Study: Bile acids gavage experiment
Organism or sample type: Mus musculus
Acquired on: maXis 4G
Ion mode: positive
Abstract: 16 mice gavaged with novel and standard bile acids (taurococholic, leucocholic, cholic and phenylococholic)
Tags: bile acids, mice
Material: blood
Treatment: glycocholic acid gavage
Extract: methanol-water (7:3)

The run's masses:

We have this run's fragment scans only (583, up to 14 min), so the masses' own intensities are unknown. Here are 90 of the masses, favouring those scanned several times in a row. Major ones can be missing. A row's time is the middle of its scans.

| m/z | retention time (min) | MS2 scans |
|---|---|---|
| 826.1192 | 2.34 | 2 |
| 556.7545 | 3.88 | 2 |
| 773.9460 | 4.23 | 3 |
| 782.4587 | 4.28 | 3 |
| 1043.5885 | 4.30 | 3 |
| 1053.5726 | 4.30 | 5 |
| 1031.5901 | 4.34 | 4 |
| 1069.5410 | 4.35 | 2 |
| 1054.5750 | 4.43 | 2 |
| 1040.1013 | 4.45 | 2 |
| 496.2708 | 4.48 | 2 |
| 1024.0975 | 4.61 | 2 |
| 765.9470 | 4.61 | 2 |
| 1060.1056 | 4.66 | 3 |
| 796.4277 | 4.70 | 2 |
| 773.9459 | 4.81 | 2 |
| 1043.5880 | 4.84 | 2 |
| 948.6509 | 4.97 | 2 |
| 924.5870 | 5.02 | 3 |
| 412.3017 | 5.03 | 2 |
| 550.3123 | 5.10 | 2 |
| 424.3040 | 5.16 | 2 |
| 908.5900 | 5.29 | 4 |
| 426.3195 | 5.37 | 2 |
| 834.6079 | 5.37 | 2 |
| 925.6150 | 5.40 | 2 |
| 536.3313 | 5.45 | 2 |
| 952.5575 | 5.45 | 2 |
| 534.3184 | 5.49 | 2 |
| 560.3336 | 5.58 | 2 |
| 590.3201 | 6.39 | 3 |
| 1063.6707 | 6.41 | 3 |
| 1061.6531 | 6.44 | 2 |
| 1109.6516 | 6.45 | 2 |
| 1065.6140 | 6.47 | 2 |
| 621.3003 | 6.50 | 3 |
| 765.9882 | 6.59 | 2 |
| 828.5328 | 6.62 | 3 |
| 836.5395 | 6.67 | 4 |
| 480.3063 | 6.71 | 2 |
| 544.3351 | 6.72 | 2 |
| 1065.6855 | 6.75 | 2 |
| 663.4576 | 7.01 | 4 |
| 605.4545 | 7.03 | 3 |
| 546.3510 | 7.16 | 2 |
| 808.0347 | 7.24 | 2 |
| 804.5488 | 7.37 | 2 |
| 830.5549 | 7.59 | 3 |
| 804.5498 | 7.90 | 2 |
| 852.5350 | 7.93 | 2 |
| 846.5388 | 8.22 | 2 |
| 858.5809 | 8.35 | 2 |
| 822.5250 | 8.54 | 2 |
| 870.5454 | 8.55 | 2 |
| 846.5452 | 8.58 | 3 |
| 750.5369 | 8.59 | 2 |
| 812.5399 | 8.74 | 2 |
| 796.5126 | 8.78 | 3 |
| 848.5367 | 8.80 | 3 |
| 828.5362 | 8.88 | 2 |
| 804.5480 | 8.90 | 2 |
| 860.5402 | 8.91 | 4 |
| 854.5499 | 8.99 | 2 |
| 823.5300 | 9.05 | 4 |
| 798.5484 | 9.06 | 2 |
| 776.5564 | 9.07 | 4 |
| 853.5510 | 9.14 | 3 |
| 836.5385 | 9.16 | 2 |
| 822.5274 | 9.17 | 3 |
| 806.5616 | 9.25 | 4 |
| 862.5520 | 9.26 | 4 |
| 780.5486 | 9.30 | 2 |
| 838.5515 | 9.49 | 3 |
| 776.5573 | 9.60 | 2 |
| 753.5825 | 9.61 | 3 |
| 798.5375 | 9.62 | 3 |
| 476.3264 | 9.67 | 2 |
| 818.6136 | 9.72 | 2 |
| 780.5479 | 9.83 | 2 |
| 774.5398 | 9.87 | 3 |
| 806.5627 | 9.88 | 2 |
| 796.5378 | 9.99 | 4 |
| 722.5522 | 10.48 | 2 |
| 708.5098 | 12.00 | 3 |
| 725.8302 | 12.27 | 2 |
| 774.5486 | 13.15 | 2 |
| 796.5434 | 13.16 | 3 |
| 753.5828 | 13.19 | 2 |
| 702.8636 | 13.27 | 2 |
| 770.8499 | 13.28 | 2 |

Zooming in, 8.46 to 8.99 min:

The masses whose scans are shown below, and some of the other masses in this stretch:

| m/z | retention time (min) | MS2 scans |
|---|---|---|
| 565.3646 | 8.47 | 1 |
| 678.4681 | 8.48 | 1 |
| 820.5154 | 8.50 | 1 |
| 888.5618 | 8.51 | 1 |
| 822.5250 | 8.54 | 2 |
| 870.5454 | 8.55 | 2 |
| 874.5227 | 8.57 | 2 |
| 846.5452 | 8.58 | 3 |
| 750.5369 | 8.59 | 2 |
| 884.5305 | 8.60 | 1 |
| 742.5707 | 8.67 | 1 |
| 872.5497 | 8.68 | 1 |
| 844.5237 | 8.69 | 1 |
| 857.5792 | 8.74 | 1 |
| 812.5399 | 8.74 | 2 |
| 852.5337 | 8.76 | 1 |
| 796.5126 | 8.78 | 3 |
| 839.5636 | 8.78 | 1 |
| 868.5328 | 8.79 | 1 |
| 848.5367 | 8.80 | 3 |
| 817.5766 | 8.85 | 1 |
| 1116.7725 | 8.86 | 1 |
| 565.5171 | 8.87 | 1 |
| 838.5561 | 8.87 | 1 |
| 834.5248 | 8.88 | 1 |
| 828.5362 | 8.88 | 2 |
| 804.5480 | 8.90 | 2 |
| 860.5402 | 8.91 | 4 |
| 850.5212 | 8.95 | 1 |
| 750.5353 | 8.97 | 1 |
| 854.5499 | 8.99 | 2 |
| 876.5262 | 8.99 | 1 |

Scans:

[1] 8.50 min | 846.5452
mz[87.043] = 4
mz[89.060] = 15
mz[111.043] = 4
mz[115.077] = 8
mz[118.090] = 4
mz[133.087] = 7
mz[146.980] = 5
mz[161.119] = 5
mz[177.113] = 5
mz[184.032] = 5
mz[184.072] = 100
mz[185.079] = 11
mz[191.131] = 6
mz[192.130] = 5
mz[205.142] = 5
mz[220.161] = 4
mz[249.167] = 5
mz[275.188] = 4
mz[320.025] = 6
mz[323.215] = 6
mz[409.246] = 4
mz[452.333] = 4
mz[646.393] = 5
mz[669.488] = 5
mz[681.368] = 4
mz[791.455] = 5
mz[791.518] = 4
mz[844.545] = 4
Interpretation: Ion formula probably C44H81NO12P+. Confidence 0.61.
Peak assignments:
- 205.142 C10H21O4+
- 249.167 C12H25O5+
- 646.393 C29H61NO12P+

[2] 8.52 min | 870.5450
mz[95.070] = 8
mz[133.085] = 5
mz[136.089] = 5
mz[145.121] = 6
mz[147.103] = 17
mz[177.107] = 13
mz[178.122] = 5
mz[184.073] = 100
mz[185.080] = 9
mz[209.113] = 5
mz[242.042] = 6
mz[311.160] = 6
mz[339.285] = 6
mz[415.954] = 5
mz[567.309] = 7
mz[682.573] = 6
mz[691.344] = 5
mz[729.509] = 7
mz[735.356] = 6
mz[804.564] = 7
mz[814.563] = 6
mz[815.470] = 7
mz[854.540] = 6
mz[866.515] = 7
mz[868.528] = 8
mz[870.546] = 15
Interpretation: Ion formula probably C46H81NO12P+. Confidence 0.56.
Peak assignments:
- 145.121 C8H17O2+
- 178.122 C11H16NO+
- 185.080 C9H13O4+
- 242.042 C6H13NO7P+
- 311.160 C13H28O6P+
- 567.309 C30H48O8P+
- 870.546 C46H81NO12P+ (precursor)

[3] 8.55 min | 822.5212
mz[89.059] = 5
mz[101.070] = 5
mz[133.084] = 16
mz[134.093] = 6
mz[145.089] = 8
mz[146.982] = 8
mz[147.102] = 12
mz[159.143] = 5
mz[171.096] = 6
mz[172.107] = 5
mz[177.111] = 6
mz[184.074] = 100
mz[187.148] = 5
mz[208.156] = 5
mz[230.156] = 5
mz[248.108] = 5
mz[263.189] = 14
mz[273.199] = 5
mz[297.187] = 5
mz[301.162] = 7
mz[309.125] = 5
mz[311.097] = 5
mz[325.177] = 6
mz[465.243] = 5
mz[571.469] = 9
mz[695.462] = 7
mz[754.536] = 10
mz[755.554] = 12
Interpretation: A weak lead: PS 39:6, C45H76NO10P, [M+H]+. A better scan would help confirm this. Confidence 0.66.
Peak assignments:
- 147.102 C7H15O3+
- 187.148 C14H19+
- 208.156 C9H22NO4+
- 248.108 C17H14NO+
- 301.162 C15H25O6+
- 465.243 C25H38O6P+
- 571.469 C37H63O4+
- 695.462 C39H68O8P+

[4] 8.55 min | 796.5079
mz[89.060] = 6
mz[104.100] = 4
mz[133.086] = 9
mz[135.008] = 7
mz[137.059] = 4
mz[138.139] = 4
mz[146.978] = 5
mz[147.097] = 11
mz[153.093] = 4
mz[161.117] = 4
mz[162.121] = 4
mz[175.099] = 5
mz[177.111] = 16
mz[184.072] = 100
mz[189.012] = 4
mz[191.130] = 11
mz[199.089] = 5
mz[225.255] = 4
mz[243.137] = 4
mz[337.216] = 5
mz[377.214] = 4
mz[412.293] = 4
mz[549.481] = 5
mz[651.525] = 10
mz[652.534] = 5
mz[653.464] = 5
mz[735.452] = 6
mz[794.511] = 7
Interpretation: Ion formula probably C41H76NNaO10P+. Another ion of the same compound would help confirm this. Confidence 0.54.
Peak assignments:
- 137.059 C8H9O2+
- 161.117 C8H17O3+
- 735.452 C39H69NaO9P+ (C2H7NO lost)

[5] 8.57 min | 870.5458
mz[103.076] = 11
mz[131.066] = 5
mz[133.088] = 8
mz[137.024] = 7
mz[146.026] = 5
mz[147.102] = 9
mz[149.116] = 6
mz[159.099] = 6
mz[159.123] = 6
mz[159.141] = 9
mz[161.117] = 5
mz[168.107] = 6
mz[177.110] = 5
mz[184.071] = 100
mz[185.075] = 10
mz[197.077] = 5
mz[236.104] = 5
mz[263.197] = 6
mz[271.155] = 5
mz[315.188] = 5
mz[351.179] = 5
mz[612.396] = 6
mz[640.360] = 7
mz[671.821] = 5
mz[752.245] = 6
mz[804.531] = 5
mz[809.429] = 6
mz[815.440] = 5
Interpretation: Ion formula probably C46H81NO12P+.

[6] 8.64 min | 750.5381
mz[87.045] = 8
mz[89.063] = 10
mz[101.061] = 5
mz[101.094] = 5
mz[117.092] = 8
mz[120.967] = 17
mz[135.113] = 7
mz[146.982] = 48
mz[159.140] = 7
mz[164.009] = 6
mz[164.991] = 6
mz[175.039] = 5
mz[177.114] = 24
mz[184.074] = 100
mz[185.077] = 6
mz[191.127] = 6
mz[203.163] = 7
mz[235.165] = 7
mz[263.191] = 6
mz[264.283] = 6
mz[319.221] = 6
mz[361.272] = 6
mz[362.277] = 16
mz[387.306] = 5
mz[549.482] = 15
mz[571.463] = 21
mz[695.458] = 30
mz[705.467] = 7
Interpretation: Likely formula C43H78NO8P ([M+H-H2O]+, ion C43H77NO7P+). Confidence 0.76. Likely class: Glycerophospholipids.
Peak assignments:
- 87.045 C4H7O2+
- 120.967 C2H2O4P+
- 175.039 C10H7O3+
- 191.127 C9H19O4+
- 203.163 C11H23O3+
- 361.272 C23H37O3+
- 387.306 C29H39+

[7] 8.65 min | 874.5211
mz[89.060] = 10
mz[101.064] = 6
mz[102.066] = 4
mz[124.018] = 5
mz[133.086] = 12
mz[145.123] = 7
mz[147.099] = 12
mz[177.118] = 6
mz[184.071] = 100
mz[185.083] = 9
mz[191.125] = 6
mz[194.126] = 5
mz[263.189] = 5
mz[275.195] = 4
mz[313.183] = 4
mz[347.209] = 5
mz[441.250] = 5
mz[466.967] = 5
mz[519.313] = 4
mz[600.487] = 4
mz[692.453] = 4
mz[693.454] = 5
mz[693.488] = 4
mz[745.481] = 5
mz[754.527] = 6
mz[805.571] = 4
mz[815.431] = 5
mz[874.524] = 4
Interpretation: Ion formula probably C48H77NO11P+. Confidence 0.63.
Peak assignments:
- 145.123 C8H17O2+
- 441.250 C23H37O8+
- 745.481 C43H70O8P+
- 754.527 C45H72NO8+
- 874.524 C48H77NO11P+ (precursor)

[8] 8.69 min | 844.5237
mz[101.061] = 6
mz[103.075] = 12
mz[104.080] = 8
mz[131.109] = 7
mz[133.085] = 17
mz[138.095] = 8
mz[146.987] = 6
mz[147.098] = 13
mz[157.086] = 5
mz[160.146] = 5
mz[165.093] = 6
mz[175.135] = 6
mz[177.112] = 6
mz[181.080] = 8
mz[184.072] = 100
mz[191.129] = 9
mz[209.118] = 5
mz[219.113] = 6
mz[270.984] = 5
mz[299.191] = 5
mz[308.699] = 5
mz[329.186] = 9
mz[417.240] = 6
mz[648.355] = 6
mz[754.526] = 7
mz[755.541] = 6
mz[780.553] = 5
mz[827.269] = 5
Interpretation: A weak lead: PC 38:6, C46H80NO8P, [M+K]+. Another ion of the same compound would help confirm this. Confidence 0.51.
Peak assignments:
- 103.075 C5H11O2+
- 157.086 C8H13O3+
- 209.118 C12H17O3+

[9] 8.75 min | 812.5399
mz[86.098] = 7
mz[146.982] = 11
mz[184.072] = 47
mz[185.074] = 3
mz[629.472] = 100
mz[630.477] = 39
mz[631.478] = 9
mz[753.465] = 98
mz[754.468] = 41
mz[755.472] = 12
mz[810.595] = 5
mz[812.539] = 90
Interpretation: A weak lead: PC 34:2;O2, C42H80NO10P, [M+Na]+. Confidence 0.62.
Peak assignments:
- 146.982 C2H5NaO4P+
- 753.465 C39H71NaO10P+ (C3H9N lost)
- 812.539 C42H80NNaO10P+ (precursor)

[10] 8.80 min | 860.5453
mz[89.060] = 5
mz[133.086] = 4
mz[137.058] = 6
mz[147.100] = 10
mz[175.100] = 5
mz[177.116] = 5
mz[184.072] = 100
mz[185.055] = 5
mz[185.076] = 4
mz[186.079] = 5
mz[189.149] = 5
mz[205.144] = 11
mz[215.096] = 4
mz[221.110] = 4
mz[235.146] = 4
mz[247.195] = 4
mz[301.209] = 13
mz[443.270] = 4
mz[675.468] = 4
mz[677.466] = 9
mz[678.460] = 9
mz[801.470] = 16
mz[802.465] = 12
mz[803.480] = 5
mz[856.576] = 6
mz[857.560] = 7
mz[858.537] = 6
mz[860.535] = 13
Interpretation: Ion formula probably C46H80NNaO10P+. A better scan would help confirm this. Confidence 0.69.
Peak assignments:
- 137.058 C6H10NaO2+
- 147.100 C7H15O3+
- 189.149 C10H21O3+
- 205.144 C10H21O4+
- 801.470 C43H71NaO10P+ (C3H9N lost)
- 802.465 C42H70NNaO10P+ (C4H10 lost)
- 803.480 C43H73NaO10P+ (C3H7N lost)
- 860.535 C46H80NNaO10P+ (precursor)

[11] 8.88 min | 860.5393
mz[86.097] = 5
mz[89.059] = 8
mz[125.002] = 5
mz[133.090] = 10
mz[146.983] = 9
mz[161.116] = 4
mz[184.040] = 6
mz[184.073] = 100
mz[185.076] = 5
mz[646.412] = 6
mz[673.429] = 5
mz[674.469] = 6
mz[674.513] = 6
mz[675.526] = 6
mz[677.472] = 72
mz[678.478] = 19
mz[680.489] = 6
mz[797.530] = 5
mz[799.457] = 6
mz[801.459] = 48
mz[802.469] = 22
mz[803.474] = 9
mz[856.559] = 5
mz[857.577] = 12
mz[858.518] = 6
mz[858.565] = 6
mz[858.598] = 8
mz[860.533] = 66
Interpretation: Ion formula probably C46H80NNaO10P+. Confidence 0.76. Likely class: Glycerophospholipids.
Peak assignments:
- 86.097 C5H12N+
- 146.983 C4H4O4P+
- 161.116 C8H17O3+
- 184.040 C11H6NO2+
- 646.412 C33H61NO9P+
- 802.469 C42H70NNaO10P+ (C4H10 lost)
- 860.533 C46H80NNaO10P+ (precursor)

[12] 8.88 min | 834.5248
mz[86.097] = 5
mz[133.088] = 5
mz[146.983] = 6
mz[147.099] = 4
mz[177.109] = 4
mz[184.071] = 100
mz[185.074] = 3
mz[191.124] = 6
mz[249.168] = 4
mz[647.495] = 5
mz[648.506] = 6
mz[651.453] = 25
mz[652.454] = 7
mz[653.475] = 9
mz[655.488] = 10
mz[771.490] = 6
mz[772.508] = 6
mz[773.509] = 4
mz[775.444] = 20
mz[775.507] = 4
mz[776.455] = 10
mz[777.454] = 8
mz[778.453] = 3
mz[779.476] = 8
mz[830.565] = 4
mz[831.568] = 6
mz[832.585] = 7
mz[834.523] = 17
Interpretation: Ion formula probably C44H78NNaO10P+. Confidence 0.58.
Peak assignments:
- 86.097 C5H12N+
- 771.490 C43H73NaO8P+ (CH5NO2 lost)
- 779.476 C41H73NaO10P+ (C3H5N lost)
- 834.523 C44H78NNaO10P+ (precursor)

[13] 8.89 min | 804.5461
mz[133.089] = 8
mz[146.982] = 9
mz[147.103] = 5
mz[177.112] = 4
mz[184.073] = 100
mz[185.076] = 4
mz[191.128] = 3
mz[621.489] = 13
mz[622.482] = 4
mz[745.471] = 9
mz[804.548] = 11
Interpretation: [M+H]+ of PC 38:7, C46H78NO8P. Confidence 0.90.
Peak assignments:
- 147.103 C7H15O3+
- 804.548 C46H79NO8P+ (precursor)

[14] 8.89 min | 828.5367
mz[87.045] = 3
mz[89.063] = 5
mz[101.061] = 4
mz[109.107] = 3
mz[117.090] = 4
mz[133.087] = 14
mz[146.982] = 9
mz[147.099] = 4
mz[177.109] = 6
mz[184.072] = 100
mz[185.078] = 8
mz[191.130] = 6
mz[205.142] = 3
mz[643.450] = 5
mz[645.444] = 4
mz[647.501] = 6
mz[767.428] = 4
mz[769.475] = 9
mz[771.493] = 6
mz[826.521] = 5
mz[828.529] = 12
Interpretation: [M+H]+ of C44H78NO11P; a weak lead is CCCCCC=CCC1C(=CC2OC2CCCC(=O)OC(COC(=O)CCCCCCCCCCCCCCC)COP(=O)([O-])OCC[N+](C)(C)C)C(=O)CC1O or something close to it. Confidence 0.50. Likely class: Glycerophospholipids.
Candidates for C44H78NO11P [M+H]+, with the chance of each:
- CCCCCC=CCC1C(=CC2OC2CCCC(=O)OC(COC(=O)CCCCCCCCCCCCCCC)COP(=O)([O-])OCC[N+](C)(C)C)C(=O)CC1O: 0.40
- CCC=CCC(O)C=CC1C2CC(OO2)C1CC=CCCCC(=O)OC(COC(=O)CCCCCCCCCCCCCCC)COP(=O)([O-])OCC[N+](C)(C)C: 0.06
- not listed: 0.54

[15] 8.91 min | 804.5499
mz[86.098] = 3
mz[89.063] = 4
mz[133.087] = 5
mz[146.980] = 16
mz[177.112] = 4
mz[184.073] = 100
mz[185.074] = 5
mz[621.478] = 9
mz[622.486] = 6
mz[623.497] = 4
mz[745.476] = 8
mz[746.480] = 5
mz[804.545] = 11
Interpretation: [M+H]+ of PC 38:7, C46H78NO8P. Confidence 0.91.
Peak assignments:
- 745.476 C43H70O8P+ (C3H9N lost)
- 746.480 C42H69NO8P+ (C4H10 lost)
- 804.545 C46H79NO8P+ (precursor)

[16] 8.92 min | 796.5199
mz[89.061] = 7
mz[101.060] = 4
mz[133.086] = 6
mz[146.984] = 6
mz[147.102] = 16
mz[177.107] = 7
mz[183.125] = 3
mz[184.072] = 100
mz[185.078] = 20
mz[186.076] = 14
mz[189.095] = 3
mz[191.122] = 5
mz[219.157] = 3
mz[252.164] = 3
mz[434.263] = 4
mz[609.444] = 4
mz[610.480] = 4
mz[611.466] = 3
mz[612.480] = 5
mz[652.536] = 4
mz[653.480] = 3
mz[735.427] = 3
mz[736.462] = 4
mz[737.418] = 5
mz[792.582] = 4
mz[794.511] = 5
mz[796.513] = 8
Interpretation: Ion formula probably C45H76NNaO7P+. Another ion of the same compound would help confirm this. Confidence 0.64.
Peak assignments:
- 101.060 C5H9O2+
- 146.984 C4H4O4P+
- 147.102 C7H15O3+
- 185.078 C7H14NaO4+

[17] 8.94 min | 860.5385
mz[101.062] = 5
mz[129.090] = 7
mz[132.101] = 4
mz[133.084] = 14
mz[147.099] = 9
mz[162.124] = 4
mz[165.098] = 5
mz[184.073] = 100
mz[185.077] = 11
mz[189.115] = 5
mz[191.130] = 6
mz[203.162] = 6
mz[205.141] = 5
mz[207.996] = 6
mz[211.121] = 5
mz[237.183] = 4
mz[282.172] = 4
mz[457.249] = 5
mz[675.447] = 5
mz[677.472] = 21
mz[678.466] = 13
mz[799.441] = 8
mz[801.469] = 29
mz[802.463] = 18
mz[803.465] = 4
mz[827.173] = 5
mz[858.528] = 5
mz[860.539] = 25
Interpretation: A weak lead: PC 40:9;O2, C48H78NO10P, [M+H]+. Confidence 0.59.
Peak assignments:
- 129.090 C7H13O2+
- 132.101 C6H14NO2+
- 205.141 C10H21O4+
- 237.183 C15H25O2+
- 801.469 C45H70O10P+ (C3H9N lost)
- 802.463 C44H69NO10P+ (C4H10 lost)
- 860.539 C48H79NO10P+ (precursor)

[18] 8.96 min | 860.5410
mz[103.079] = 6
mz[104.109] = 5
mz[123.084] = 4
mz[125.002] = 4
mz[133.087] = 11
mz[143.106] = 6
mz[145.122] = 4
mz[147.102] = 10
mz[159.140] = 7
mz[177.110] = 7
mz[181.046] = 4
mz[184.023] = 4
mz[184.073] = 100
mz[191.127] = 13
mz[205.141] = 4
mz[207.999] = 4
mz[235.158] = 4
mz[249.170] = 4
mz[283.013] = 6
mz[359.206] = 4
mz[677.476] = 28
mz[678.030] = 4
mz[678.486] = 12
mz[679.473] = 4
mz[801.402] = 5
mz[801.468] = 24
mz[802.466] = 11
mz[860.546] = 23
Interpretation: Ion formula probably C48H79NO10P+. Confidence 0.59. Likely class: Glycerophospholipids.
Peak assignments:
- 143.106 C8H15O2+
- 145.122 C8H17O2+
- 147.102 C7H15O3+
- 184.023 C7H6NO5+
- 191.127 C9H19O4+
- 207.999 C5H7NO6P+
- 249.170 C12H25O5+
- 283.013 C15H8O4P+
- 359.206 C18H31O7+
- 801.468 C45H70O10P+ (C3H9N lost)
- 802.466 C44H69NO10P+ (C4H10 lost)
- 860.546 C48H79NO10P+ (precursor)

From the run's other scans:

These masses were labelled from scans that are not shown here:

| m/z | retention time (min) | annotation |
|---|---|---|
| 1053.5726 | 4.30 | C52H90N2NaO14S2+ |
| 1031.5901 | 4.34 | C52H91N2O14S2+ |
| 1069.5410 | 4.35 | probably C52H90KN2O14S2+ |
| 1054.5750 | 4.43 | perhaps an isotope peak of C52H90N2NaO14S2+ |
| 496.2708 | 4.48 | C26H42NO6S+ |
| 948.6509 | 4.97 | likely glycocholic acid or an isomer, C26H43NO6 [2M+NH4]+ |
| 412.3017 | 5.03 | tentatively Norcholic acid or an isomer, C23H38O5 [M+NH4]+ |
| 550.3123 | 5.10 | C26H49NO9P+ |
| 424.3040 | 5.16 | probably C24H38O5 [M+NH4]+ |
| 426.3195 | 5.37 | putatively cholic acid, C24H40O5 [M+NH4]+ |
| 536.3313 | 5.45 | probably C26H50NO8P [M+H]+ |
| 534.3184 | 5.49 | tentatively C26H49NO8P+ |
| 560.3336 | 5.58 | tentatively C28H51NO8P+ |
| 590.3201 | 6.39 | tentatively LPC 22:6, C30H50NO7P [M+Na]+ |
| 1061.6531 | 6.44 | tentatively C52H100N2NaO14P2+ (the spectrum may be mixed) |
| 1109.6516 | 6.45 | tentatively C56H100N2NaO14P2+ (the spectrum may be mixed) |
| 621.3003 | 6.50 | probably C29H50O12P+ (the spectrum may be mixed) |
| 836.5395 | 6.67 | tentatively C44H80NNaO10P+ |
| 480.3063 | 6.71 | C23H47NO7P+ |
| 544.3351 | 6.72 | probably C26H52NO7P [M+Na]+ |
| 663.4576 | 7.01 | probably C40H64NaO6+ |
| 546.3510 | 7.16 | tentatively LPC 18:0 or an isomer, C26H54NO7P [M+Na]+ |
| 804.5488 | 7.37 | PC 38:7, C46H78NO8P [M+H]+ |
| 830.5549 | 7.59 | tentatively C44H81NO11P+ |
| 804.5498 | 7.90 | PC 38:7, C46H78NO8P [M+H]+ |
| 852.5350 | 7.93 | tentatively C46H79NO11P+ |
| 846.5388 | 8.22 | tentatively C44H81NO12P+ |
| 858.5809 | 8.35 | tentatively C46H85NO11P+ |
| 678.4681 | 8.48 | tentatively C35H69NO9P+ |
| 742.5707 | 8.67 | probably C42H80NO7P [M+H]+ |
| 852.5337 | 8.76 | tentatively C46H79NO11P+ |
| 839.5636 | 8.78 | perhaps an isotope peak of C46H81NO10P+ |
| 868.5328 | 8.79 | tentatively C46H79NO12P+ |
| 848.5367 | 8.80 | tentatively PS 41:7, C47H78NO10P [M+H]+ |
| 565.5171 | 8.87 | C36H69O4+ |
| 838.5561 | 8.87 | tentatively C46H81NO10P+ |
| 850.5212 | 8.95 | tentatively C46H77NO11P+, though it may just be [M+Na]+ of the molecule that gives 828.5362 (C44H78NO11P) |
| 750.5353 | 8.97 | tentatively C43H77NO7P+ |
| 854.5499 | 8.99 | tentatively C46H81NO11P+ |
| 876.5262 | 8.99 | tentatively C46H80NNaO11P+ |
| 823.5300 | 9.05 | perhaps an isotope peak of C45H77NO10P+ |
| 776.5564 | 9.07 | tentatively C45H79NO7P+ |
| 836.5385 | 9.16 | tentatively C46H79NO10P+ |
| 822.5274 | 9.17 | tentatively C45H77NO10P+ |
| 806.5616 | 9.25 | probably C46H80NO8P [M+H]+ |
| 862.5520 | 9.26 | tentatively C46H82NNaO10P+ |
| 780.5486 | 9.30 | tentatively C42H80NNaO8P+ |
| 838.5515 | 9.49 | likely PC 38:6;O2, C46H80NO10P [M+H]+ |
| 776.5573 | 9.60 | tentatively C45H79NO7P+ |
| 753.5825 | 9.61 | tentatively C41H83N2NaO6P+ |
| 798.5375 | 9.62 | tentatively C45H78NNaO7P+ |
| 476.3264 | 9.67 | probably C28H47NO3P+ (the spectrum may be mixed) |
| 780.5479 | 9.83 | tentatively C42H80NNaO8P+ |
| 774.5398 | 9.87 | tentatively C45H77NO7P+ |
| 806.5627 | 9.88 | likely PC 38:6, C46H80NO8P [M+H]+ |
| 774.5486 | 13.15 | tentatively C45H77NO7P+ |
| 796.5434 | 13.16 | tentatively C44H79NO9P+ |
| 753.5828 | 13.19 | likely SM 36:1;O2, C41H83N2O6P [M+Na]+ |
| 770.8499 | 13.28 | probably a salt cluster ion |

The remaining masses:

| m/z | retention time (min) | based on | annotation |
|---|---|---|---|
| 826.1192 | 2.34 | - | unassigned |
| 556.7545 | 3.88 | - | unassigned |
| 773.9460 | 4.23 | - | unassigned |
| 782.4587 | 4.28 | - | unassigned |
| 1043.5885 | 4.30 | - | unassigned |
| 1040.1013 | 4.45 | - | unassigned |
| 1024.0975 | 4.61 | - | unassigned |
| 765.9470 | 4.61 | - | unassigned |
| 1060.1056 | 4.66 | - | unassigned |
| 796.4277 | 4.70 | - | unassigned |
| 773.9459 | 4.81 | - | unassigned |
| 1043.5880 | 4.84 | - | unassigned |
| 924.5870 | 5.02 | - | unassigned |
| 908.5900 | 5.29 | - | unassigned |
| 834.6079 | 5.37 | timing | probably [2M+NH4]+ of the molecule that gives 426.3195 (putatively cholic acid) |
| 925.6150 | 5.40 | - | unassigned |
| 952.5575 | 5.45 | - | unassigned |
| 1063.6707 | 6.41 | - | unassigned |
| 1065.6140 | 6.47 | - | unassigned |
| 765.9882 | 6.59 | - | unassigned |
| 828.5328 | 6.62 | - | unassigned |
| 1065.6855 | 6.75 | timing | probably [2M+Na]+ of the molecule that gives 544.3351 (C26H52NO7P) |
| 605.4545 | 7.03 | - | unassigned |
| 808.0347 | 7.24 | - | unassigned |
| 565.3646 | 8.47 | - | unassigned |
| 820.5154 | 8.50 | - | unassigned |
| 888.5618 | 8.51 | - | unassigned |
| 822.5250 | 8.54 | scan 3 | tentatively PS 39:6, C45H76NO10P [M+H]+ |
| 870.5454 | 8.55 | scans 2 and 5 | tentatively C46H81NO12P+ |
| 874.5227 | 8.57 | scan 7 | tentatively C48H77NO11P+ |
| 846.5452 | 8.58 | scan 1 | tentatively C44H81NO12P+ |
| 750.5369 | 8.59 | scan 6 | probably C43H78NO8P [M+H-H2O]+ |
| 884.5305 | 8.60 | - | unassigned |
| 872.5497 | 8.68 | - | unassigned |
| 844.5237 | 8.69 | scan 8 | tentatively PC 38:6, C46H80NO8P [M+K]+ |
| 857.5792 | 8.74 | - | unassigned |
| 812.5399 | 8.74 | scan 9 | tentatively PC 34:2;O2, C42H80NO10P [M+Na]+ |
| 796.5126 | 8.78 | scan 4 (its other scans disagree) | tentatively C41H76NNaO10P+ |
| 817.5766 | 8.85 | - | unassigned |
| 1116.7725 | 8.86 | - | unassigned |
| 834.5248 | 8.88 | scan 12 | tentatively C44H78NNaO10P+ |
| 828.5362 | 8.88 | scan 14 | tentatively CCCCCC=CCC1C(=CC2OC2CCCC(=O)OC(COC(=O)CCCCCCCCCCCCCCC)COP(=O)([O-])OCC[N+](C)(C)C)C(=O)CC1O or an isomer, C44H78NO11P [M+H]+ |
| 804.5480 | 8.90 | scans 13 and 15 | PC 38:7, C46H78NO8P [M+H]+ |
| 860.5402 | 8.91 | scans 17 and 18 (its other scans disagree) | tentatively PC 40:9;O2, C48H78NO10P [M+H]+ |
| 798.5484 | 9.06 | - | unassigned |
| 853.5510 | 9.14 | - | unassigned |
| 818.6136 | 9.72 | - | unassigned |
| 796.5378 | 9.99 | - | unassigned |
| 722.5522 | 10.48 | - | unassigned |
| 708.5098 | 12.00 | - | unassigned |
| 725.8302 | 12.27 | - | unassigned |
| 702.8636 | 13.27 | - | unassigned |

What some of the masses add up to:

- At 5.37 min, 2 masses probably come from one molecule, putatively cholic acid (C24H40O5): 426.3195 [M+NH4]+ and 834.6079 [2M+NH4]+.
- At 6.72 min, 2 masses probably come from one molecule, C26H52NO7P: 544.3351 [M+Na]+ and 1065.6855 [2M+Na]+.